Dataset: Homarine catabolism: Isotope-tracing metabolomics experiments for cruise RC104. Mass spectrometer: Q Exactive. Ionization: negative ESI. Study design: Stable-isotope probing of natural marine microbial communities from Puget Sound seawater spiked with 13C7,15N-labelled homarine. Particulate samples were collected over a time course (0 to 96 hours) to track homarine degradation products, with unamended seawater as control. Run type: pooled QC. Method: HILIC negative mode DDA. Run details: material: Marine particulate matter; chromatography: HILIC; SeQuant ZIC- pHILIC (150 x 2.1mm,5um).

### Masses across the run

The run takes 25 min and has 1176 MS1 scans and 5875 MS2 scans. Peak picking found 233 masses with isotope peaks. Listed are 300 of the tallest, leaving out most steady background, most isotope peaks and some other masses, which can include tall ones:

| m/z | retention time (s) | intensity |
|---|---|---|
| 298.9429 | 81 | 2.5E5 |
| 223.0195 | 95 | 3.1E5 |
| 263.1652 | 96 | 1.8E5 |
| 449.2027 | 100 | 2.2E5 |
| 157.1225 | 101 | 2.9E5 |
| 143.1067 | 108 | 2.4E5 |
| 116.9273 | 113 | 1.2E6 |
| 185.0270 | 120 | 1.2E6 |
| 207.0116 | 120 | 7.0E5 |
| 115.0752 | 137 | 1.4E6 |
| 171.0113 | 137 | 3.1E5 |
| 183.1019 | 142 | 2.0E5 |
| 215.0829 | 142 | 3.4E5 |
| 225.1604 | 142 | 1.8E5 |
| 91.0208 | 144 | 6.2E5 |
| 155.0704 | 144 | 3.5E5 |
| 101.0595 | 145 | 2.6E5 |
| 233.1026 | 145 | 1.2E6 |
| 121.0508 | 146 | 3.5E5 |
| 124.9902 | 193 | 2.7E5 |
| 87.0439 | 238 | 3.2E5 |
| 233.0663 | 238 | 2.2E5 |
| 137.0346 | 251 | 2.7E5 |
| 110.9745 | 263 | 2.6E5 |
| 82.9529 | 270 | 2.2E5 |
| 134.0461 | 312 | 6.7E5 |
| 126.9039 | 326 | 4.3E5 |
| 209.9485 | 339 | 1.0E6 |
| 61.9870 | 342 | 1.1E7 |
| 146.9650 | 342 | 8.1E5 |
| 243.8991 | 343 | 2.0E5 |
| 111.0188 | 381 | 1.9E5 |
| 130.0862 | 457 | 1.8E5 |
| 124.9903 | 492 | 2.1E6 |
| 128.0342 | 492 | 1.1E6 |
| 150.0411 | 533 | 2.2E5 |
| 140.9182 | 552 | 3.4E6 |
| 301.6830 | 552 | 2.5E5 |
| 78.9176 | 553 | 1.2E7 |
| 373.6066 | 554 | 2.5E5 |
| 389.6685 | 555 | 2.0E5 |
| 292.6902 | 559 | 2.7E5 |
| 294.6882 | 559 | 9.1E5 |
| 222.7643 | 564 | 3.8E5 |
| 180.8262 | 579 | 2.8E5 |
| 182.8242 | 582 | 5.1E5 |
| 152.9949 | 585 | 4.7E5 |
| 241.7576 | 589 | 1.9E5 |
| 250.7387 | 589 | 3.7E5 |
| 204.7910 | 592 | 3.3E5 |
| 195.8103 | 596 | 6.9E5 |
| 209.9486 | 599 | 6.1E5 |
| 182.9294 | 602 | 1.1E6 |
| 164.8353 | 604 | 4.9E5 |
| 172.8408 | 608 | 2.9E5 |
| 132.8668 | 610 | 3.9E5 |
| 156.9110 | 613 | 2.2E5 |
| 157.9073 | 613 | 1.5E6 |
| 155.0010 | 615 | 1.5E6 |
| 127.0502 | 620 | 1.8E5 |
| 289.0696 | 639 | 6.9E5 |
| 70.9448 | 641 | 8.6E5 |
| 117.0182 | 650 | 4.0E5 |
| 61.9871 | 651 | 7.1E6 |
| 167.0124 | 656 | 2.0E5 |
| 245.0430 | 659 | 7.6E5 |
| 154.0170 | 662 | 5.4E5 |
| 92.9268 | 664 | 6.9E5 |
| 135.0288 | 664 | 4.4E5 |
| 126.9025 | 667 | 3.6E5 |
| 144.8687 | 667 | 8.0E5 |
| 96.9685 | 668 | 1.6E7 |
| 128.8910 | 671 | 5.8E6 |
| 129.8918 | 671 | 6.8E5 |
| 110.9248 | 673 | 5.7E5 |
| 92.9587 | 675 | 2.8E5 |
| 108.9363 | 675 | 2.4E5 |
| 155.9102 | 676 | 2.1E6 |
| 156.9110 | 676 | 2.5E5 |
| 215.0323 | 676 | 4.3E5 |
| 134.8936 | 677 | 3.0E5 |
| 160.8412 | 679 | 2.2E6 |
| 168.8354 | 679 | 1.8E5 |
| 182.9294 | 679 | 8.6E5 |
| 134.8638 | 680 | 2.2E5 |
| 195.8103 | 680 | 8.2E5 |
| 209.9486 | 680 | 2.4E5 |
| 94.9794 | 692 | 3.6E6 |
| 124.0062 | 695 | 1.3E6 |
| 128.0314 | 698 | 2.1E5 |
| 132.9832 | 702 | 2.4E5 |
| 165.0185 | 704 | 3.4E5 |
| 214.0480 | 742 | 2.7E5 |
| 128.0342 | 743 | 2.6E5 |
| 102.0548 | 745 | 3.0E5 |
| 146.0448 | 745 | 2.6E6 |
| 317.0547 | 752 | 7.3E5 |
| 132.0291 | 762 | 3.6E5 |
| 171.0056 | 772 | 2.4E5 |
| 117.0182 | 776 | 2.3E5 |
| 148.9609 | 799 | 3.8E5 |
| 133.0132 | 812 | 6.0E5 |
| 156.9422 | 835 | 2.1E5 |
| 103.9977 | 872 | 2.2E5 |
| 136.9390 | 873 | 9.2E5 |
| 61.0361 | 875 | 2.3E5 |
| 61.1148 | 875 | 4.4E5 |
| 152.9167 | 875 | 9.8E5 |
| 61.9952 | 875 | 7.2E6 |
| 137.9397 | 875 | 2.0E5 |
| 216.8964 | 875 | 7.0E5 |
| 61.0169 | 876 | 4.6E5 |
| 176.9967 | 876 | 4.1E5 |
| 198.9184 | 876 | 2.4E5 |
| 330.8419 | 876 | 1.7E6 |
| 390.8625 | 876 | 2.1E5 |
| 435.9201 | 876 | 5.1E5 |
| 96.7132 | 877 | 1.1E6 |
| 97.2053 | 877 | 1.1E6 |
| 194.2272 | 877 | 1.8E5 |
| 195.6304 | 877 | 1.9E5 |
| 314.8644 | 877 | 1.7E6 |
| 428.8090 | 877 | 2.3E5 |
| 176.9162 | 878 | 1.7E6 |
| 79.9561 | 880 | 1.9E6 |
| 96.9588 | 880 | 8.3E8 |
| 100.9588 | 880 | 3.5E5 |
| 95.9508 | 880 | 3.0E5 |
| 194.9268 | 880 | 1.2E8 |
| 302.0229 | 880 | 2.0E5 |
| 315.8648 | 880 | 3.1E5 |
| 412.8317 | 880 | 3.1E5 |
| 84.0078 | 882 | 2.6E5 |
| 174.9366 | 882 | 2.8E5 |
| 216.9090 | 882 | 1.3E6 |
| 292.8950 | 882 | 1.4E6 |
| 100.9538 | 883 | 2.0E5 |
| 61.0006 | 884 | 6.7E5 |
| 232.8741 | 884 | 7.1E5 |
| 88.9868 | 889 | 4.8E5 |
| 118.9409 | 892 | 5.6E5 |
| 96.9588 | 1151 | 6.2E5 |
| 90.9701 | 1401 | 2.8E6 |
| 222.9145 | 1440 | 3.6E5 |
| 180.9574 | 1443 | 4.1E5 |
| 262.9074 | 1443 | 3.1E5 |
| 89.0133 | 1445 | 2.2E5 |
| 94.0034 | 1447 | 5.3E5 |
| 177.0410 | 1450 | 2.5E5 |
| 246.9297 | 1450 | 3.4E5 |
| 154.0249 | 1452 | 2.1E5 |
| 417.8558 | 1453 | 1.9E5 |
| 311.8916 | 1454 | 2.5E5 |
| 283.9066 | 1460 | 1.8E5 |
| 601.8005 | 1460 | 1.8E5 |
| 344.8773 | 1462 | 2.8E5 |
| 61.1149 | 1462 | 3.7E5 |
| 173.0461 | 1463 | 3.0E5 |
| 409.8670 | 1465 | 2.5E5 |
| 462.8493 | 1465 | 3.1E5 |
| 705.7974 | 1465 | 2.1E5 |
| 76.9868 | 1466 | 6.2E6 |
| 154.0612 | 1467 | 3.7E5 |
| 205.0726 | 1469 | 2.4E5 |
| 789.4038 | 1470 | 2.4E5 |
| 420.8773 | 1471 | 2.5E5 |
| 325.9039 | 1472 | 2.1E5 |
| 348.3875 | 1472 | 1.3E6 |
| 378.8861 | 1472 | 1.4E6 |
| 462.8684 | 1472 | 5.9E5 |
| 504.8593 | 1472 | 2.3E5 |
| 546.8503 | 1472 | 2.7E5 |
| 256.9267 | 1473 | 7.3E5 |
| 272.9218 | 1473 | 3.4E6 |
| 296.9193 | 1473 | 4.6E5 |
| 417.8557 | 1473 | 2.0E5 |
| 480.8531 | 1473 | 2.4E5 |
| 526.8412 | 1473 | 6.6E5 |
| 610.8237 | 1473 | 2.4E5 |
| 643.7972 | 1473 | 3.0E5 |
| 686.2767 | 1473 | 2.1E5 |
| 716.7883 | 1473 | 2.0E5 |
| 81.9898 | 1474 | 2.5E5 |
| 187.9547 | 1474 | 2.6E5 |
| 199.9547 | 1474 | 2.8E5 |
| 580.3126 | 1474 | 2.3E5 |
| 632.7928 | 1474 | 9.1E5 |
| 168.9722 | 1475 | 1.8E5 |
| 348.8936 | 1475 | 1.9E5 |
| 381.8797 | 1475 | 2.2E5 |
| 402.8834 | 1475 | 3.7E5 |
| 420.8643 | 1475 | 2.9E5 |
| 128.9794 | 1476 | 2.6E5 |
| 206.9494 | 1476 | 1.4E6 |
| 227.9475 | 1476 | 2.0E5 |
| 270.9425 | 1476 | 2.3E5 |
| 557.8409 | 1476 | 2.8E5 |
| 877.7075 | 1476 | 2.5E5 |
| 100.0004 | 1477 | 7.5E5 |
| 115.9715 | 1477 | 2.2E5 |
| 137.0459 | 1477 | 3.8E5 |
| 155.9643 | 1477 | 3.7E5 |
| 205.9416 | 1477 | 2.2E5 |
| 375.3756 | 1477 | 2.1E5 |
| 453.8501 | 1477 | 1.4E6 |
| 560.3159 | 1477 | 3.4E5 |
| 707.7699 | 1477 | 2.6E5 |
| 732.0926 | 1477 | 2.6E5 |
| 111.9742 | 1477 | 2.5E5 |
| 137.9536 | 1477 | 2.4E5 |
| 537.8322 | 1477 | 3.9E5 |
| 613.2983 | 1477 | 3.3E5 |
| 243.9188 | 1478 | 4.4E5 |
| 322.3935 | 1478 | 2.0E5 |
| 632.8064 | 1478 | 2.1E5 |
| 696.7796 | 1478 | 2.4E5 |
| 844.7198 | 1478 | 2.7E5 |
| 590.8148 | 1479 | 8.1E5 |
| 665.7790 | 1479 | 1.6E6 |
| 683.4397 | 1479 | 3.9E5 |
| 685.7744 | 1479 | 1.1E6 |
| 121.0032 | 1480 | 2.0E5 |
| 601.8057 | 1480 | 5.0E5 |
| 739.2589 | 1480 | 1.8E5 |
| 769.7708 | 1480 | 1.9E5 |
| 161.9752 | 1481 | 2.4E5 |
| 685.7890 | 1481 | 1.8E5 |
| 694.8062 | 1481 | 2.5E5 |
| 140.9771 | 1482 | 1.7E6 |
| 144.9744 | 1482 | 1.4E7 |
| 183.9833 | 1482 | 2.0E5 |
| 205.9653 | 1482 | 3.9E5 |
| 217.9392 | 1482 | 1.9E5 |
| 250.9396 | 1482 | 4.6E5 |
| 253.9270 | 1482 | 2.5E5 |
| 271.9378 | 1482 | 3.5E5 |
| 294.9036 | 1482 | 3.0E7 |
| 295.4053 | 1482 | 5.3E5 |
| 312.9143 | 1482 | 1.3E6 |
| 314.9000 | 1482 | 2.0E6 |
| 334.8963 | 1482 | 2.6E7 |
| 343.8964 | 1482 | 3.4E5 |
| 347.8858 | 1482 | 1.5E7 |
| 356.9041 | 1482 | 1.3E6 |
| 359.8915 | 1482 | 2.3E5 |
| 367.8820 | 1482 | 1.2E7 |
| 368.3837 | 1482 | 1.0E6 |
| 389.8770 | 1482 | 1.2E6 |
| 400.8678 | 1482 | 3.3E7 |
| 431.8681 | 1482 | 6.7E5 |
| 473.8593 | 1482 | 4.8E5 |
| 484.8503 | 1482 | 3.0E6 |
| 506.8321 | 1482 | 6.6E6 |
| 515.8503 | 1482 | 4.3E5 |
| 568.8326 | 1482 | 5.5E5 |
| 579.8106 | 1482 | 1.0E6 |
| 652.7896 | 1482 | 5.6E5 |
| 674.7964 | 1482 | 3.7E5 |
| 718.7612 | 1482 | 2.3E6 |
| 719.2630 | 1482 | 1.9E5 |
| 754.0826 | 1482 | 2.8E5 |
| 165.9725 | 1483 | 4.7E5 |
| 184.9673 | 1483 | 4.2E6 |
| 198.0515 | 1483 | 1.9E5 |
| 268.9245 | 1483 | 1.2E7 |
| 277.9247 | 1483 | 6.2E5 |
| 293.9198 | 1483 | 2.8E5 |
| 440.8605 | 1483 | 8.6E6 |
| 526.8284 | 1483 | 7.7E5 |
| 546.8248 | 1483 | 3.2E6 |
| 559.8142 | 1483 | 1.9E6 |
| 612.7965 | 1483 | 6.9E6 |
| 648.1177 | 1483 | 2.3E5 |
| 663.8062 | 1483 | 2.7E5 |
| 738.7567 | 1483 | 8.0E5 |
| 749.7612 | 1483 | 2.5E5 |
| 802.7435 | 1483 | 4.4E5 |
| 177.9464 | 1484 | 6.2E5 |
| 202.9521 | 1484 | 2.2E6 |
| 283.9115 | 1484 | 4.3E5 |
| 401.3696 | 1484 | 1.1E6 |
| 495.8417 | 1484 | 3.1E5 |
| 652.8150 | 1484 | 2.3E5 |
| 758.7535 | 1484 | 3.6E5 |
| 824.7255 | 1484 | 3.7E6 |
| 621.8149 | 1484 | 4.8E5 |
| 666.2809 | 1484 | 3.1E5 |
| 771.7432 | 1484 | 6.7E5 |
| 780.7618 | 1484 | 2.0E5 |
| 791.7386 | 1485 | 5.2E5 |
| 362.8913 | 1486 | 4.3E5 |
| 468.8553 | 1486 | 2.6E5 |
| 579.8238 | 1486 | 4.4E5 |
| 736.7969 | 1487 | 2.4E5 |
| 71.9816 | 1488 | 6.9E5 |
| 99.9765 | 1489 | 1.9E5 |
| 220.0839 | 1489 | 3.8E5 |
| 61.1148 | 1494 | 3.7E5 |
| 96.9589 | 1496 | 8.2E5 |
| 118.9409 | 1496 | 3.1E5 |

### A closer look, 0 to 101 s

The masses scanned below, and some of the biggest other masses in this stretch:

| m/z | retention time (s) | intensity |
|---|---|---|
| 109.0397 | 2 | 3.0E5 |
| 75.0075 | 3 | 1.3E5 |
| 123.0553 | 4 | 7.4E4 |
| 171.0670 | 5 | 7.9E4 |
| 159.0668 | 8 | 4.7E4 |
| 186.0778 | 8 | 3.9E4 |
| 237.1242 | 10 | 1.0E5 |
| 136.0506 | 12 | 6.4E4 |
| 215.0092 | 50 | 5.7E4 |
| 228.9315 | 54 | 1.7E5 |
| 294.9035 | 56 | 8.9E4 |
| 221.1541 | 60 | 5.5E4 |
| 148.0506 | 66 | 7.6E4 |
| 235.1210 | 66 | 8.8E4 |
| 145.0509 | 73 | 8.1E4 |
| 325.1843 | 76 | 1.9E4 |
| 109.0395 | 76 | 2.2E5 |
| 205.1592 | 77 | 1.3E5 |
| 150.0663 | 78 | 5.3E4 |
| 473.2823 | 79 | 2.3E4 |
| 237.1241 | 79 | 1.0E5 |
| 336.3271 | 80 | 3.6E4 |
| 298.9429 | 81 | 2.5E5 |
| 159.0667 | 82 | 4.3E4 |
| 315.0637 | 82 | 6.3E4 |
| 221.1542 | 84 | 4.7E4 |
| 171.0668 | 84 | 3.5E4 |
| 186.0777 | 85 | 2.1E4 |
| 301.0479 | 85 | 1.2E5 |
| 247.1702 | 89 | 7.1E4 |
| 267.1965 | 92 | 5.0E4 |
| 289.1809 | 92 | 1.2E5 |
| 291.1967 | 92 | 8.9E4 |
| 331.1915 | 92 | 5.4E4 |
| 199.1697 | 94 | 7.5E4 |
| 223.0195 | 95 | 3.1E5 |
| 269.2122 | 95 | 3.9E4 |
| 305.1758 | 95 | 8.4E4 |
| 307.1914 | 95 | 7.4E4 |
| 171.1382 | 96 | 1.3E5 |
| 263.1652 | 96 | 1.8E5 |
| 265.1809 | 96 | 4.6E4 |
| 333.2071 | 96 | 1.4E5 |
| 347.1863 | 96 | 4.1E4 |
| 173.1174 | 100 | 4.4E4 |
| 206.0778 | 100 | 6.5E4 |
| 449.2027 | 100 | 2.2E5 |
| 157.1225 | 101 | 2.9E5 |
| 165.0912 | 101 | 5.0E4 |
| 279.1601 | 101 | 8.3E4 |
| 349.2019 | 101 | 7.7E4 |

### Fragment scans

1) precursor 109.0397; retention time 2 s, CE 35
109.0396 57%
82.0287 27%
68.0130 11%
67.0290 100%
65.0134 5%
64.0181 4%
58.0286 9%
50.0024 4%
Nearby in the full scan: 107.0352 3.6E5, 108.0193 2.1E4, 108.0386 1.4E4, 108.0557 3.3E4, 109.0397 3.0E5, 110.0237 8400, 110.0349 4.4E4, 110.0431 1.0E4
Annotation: Losses from the precursor: HCN to 82.0287, C2H2O to 67.0290. No confident formula. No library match.

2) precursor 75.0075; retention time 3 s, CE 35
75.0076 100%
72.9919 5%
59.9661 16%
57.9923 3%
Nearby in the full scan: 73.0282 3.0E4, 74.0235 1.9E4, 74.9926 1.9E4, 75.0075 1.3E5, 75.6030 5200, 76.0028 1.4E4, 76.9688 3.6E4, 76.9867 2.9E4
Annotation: Reads as inorganic or metal-containing ion. A better scan would help confirm this. Confidence 0.78.

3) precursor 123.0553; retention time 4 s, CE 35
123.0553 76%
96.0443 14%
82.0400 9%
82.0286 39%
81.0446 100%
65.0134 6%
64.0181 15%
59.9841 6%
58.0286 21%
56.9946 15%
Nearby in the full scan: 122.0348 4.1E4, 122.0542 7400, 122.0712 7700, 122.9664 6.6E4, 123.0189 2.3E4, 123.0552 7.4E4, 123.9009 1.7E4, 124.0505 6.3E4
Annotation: Losses from the precursor: C2H2O to 81.0446. No confident formula. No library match. The spectrum may be mixed.

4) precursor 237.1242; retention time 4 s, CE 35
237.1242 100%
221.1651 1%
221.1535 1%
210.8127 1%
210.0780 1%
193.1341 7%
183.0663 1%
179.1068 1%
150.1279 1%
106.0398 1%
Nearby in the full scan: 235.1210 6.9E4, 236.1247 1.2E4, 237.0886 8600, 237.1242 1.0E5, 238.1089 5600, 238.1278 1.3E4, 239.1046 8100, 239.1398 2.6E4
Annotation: Ion formula C12H17N2O3-; adduct and structure open. A better scan would help confirm this.

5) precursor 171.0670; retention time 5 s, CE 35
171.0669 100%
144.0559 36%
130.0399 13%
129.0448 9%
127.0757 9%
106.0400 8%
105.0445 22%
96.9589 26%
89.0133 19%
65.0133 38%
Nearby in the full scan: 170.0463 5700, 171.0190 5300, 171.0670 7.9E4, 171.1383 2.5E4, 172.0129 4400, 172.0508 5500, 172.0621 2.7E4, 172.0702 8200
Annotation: Best ion formula, uncertain: C9H7N4-. The call may need more than this one scan.

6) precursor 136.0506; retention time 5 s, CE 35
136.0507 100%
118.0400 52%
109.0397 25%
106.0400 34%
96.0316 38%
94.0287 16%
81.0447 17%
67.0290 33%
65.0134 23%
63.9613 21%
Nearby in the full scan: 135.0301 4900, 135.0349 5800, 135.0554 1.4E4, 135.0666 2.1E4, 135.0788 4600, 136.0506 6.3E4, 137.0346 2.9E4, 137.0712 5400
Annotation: Losses from the precursor: H2O to 118.0400, HCN to 109.0397, CH2O to 106.0400. No confident formula. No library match.

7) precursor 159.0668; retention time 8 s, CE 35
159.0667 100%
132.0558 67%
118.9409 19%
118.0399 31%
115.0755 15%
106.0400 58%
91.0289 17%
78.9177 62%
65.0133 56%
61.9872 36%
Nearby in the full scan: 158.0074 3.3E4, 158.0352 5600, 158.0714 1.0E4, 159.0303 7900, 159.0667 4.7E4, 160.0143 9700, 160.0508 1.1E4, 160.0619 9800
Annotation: Best ion formula, uncertain: C8H7N4-. The call may need more than this one scan.

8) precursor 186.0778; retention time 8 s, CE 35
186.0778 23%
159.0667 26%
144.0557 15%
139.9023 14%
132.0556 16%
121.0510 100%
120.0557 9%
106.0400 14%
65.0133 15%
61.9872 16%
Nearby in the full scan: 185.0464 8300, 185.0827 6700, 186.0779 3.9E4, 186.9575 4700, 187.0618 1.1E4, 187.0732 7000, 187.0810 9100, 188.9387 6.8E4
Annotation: Best ion formula, uncertain: C9H8N5-. A better scan would help confirm this.

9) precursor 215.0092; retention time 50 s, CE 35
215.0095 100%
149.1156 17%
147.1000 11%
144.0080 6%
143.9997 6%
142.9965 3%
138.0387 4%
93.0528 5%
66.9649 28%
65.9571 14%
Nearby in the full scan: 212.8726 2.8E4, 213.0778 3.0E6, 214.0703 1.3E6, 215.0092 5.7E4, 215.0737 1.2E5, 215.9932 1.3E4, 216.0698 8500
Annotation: Best ion formula, uncertain: C10H3N2O4-. The call may need more than this one scan. The spectrum may be mixed.

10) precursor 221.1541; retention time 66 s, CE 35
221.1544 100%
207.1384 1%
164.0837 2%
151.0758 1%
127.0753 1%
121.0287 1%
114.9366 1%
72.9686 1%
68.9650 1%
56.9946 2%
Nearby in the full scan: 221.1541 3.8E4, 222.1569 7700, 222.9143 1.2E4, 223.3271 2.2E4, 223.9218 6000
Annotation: Best ion formula, uncertain: C14H21O2-. A better scan would help confirm this.

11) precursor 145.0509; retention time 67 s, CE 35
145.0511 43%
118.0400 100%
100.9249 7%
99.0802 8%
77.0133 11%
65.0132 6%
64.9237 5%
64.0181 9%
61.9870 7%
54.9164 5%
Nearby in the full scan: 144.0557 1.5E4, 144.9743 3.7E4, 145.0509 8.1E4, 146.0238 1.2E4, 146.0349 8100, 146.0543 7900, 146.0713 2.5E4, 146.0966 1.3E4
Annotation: Best ion formula, uncertain: C6H9O4-. A better scan would help confirm this. Much of the strong signal is not assigned to this ion.

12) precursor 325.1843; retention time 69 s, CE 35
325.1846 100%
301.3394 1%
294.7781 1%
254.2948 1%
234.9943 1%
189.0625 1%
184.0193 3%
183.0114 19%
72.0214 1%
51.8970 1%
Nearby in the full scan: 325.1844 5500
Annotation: Tentatively Dodecylbenzenesulfonic acid, CCCCCCCCCCCCc1ccc(S(=O)(=O)O)cc1 or a related isomer (C18H30O3S, [M-H]-).

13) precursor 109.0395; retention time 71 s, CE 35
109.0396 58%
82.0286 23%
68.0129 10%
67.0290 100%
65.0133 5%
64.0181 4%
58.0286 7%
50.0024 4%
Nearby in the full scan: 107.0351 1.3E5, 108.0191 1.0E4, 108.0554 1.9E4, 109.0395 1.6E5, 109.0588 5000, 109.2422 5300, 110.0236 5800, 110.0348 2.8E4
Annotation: Losses from the precursor: HCN to 82.0286, C2H2O to 67.0290. No confident formula. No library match.

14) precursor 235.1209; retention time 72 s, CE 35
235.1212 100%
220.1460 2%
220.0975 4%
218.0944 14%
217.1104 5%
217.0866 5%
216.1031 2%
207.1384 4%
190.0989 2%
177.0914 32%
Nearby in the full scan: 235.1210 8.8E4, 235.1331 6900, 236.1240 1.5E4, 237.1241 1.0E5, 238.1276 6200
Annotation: Losses from the precursor: NH3 to 218.0944, H2O to 217.1104. Formula candidates: C11H15N4O2- 0.77. The first would be C11H16N4O2 as [M-H]-. If C11H15N4O2-: fragment formulas: 218.0944 C11H12N3O2-, 217.1104 C11H13N4O-, 190.0989 C10H12N3O-. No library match.

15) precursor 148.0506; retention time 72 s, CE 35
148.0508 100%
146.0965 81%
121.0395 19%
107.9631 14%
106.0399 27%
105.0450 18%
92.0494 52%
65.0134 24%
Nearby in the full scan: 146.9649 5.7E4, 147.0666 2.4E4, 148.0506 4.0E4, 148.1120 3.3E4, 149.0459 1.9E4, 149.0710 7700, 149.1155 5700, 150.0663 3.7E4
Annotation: Losses from the precursor: HCN to 121.0395, C2H2O to 106.0399, HNCO to 105.0450. No confident formula. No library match.

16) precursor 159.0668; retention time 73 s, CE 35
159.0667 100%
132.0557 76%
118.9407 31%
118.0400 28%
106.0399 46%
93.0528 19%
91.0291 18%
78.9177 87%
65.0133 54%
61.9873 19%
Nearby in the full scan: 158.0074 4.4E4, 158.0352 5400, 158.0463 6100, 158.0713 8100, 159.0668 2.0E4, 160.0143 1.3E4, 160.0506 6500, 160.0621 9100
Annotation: Best ion formula, uncertain: C8H7N4-. A better scan would help confirm this.

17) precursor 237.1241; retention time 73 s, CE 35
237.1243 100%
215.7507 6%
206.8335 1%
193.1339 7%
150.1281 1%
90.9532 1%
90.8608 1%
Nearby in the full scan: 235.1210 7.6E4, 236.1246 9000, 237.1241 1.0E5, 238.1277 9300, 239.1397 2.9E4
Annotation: Ion formula C12H17N2O3-; adduct and structure open. A better scan would help confirm this.

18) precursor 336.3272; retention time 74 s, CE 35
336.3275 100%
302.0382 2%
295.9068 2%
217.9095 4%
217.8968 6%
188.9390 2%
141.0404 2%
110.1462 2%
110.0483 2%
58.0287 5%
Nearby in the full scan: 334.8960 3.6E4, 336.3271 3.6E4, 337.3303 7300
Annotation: Best ion formula, uncertain: C22H42NO-. A better scan would help confirm this.

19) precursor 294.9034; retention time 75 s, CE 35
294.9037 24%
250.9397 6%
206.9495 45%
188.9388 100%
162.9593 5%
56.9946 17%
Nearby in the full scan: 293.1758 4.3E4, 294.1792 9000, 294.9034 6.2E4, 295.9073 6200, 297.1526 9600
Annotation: Reads as inorganic or metal-containing ion. Confidence 0.80.

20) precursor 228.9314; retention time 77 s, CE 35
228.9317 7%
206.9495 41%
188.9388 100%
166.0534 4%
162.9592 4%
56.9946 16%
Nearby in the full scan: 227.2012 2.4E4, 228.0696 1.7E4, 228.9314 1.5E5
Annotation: Reads as inorganic or metal-containing ion. Confidence 0.80.

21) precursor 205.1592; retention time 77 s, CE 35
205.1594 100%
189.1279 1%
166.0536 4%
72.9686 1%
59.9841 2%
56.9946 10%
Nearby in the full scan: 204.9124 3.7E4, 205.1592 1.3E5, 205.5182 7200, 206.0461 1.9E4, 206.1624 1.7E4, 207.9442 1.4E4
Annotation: Best ion formula, uncertain: C14H21O-. May be an in-source fragment.

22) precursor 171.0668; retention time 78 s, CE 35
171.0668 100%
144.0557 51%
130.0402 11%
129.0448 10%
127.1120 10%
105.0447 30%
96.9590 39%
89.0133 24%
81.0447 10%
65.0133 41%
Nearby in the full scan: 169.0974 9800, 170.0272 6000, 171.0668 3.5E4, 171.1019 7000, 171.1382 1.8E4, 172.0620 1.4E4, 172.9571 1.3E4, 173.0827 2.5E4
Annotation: Ion formula C9H7N4-; adduct and structure open. May be an in-source fragment.

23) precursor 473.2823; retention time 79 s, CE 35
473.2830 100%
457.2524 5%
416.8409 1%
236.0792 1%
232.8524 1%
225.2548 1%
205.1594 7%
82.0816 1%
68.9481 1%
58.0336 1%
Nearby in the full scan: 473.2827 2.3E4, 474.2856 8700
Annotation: Likely formula C28H43O4P ([M-H]-, ion C28H42O4P-). A better scan would help confirm this. Confidence 0.92.
Assigned peaks: 205.1594 C14H21O-; 457.2524 C27H38O4P-; 473.2830 C28H42O4P- precursor
Chance of each structure for C28H43O4P [M-H]-: bis(2,4-ditert-butylphenyl) hydrogen phosphate, CC(C)(C)c1ccc(OP(=O)(O)Oc2ccc(C(C)(C)C)cc2C(C)(C)C)c(C(C)(C)C)c1: 0.39; bis(3,5-ditert-butyl-4-hydroxyphenyl)phosphinic acid, CC(C)(C)c1cc(P(=O)(O)c2cc(C(C)(C)C)c(O)c(C(C)(C)C)c2)cc(C(C)(C)C)c1O: 0.10; bis(3,5-ditert-butylphenyl) hydrogen phosphate, CC(C)(C)c1cc(OP(=O)(O)Oc2cc(C(C)(C)C)cc(C(C)(C)C)c2)cc(C(C)(C)C)c1: 0.04; none of these: 0.47

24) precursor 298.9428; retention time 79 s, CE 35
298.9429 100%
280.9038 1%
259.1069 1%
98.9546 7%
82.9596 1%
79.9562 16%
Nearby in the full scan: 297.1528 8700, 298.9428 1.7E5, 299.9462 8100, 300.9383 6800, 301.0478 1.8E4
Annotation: Reads as inorganic or metal-containing ion. Confidence 0.80.

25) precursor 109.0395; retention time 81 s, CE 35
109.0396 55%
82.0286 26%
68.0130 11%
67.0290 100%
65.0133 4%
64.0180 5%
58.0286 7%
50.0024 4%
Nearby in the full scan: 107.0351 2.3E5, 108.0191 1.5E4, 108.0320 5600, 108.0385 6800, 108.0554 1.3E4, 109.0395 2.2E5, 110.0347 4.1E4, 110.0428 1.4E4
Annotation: Losses from the precursor: HCN to 82.0286, C2H2O to 67.0290. No confident formula. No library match.

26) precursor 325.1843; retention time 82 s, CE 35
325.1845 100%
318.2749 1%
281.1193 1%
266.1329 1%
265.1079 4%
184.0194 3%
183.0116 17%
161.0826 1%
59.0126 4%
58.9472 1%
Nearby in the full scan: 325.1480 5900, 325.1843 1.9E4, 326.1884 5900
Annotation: Ion formula C18H29O3S-; adduct and structure open. A better scan would help confirm this.

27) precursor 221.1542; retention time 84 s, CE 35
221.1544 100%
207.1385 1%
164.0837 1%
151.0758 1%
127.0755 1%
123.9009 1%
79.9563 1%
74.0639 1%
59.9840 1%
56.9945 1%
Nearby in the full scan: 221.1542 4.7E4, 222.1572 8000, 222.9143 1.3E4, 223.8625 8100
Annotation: Best ion formula, uncertain: C14H21O2-. A better scan would help confirm this.

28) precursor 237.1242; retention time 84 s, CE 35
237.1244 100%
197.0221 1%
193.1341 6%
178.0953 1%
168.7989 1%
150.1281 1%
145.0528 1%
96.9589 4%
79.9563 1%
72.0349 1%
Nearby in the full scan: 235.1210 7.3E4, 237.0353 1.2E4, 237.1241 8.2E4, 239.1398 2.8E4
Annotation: Ion formula C12H17N2O3-; adduct and structure open. A better scan would help confirm this.

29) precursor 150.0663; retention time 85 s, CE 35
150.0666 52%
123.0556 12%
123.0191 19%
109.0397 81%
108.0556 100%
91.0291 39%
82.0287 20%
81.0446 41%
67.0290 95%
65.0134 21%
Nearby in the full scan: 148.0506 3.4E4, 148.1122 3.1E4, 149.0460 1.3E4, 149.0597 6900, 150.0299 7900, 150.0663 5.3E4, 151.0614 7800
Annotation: Losses from the precursor: HCN to 123.0556, C2H2O to 108.0556. No confident formula. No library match.

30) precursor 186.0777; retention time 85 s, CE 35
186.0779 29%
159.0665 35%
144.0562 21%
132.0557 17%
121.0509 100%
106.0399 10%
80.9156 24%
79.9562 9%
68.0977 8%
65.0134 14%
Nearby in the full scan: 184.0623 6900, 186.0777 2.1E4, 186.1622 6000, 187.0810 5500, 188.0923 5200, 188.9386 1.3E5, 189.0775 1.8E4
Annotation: Losses from the precursor: HCN to 159.0665. No confident formula. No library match.

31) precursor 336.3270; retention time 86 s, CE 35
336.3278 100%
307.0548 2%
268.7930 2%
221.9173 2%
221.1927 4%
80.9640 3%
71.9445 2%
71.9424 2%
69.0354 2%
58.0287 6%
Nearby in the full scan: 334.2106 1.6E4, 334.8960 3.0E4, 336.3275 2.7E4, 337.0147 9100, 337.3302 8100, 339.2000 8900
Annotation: Best ion formula, uncertain: C22H42NO-. A better scan would help confirm this.

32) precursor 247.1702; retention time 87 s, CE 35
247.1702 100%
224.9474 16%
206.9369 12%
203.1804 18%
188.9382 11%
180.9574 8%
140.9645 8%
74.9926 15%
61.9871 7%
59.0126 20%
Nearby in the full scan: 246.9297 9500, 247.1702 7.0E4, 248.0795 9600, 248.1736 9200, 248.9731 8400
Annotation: Ion formula C16H23O2-; adduct and structure open.

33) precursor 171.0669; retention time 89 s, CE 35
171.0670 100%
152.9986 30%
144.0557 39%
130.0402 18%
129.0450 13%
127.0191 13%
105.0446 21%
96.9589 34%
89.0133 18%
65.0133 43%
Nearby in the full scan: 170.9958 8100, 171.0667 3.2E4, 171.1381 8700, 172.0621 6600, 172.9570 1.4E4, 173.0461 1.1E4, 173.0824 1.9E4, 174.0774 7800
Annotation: Best ion formula, uncertain: C9H7N4-. The call may need more than this one scan.

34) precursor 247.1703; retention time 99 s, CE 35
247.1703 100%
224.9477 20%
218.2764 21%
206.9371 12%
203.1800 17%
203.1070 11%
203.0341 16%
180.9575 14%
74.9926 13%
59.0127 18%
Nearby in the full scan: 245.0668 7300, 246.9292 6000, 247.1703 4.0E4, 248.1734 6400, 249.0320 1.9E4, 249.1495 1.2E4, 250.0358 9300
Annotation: Ion formula C16H23O2-; adduct and structure open.

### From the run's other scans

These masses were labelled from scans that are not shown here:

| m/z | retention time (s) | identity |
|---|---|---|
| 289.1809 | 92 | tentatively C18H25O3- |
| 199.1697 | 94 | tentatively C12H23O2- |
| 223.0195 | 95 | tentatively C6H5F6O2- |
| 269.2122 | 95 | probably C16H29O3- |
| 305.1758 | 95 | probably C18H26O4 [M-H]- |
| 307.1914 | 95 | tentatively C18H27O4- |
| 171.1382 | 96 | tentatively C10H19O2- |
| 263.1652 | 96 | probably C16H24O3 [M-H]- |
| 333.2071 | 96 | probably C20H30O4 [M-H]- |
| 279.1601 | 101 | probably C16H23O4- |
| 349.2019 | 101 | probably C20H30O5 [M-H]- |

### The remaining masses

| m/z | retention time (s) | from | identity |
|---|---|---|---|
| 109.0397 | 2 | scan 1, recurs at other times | unknown (perhaps background, or a peak's tail) |
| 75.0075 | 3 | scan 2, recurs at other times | probably an inorganic or metal-containing ion (perhaps background, or a peak's tail) |
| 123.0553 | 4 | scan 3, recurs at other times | unknown (perhaps background, or a peak's tail) |
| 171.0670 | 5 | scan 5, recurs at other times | tentatively C9H7N4- (perhaps background, or a peak's tail) |
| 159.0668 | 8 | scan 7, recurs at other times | tentatively C8H7N4- (perhaps background, or a peak's tail) |
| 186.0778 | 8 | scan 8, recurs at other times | tentatively C9H8N5- (perhaps background, or a peak's tail) |
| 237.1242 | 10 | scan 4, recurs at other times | probably C12H17N2O3- (perhaps background, or a peak's tail) |
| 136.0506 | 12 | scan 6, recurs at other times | unknown (perhaps background, or a peak's tail) |
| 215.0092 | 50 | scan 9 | tentatively C10H3N2O4- (the spectrum may be mixed) |
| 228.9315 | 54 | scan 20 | probably an inorganic or metal-containing ion |
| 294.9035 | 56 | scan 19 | probably an inorganic or metal-containing ion |
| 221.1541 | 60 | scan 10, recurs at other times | tentatively C14H21O2- (perhaps background, or a peak's tail) |
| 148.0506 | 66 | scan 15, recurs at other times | unknown (perhaps background, or a peak's tail) |
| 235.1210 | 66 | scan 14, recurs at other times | unknown (perhaps background, or a peak's tail) |
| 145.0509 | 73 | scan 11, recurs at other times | tentatively C6H9O4- (the spectrum may be mixed) (perhaps background, or a peak's tail) |
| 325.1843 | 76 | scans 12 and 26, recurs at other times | tentatively Dodecylbenzenesulfonic acid or an isomer, C18H30O3S [M-H]-, usually a lab contaminant (perhaps background, or a peak's tail) |
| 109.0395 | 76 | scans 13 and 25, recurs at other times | unknown (perhaps background, or a peak's tail) |
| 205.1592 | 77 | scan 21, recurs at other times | tentatively C14H21O- (perhaps background, or a peak's tail) |
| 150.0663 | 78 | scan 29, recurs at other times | unknown (perhaps background, or a peak's tail) |
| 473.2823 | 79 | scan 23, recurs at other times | probably C28H43O4P [M-H]- (perhaps background, or a peak's tail) |
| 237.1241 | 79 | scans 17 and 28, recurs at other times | probably C12H17N2O3- (perhaps background, or a peak's tail) |
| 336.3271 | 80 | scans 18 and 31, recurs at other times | tentatively C22H42NO- (perhaps background, or a peak's tail) |
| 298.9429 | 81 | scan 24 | probably an inorganic or metal-containing ion |
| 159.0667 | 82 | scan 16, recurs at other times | tentatively C8H7N4- (perhaps background, or a peak's tail) |
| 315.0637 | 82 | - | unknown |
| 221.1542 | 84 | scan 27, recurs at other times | tentatively C14H21O2- (perhaps background, or a peak's tail) |
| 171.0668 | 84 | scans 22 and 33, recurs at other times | probably C9H7N4- (perhaps background, or a peak's tail) |
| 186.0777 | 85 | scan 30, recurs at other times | unknown (perhaps background, or a peak's tail) |
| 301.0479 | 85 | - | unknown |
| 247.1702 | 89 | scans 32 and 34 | probably C16H23O2- |
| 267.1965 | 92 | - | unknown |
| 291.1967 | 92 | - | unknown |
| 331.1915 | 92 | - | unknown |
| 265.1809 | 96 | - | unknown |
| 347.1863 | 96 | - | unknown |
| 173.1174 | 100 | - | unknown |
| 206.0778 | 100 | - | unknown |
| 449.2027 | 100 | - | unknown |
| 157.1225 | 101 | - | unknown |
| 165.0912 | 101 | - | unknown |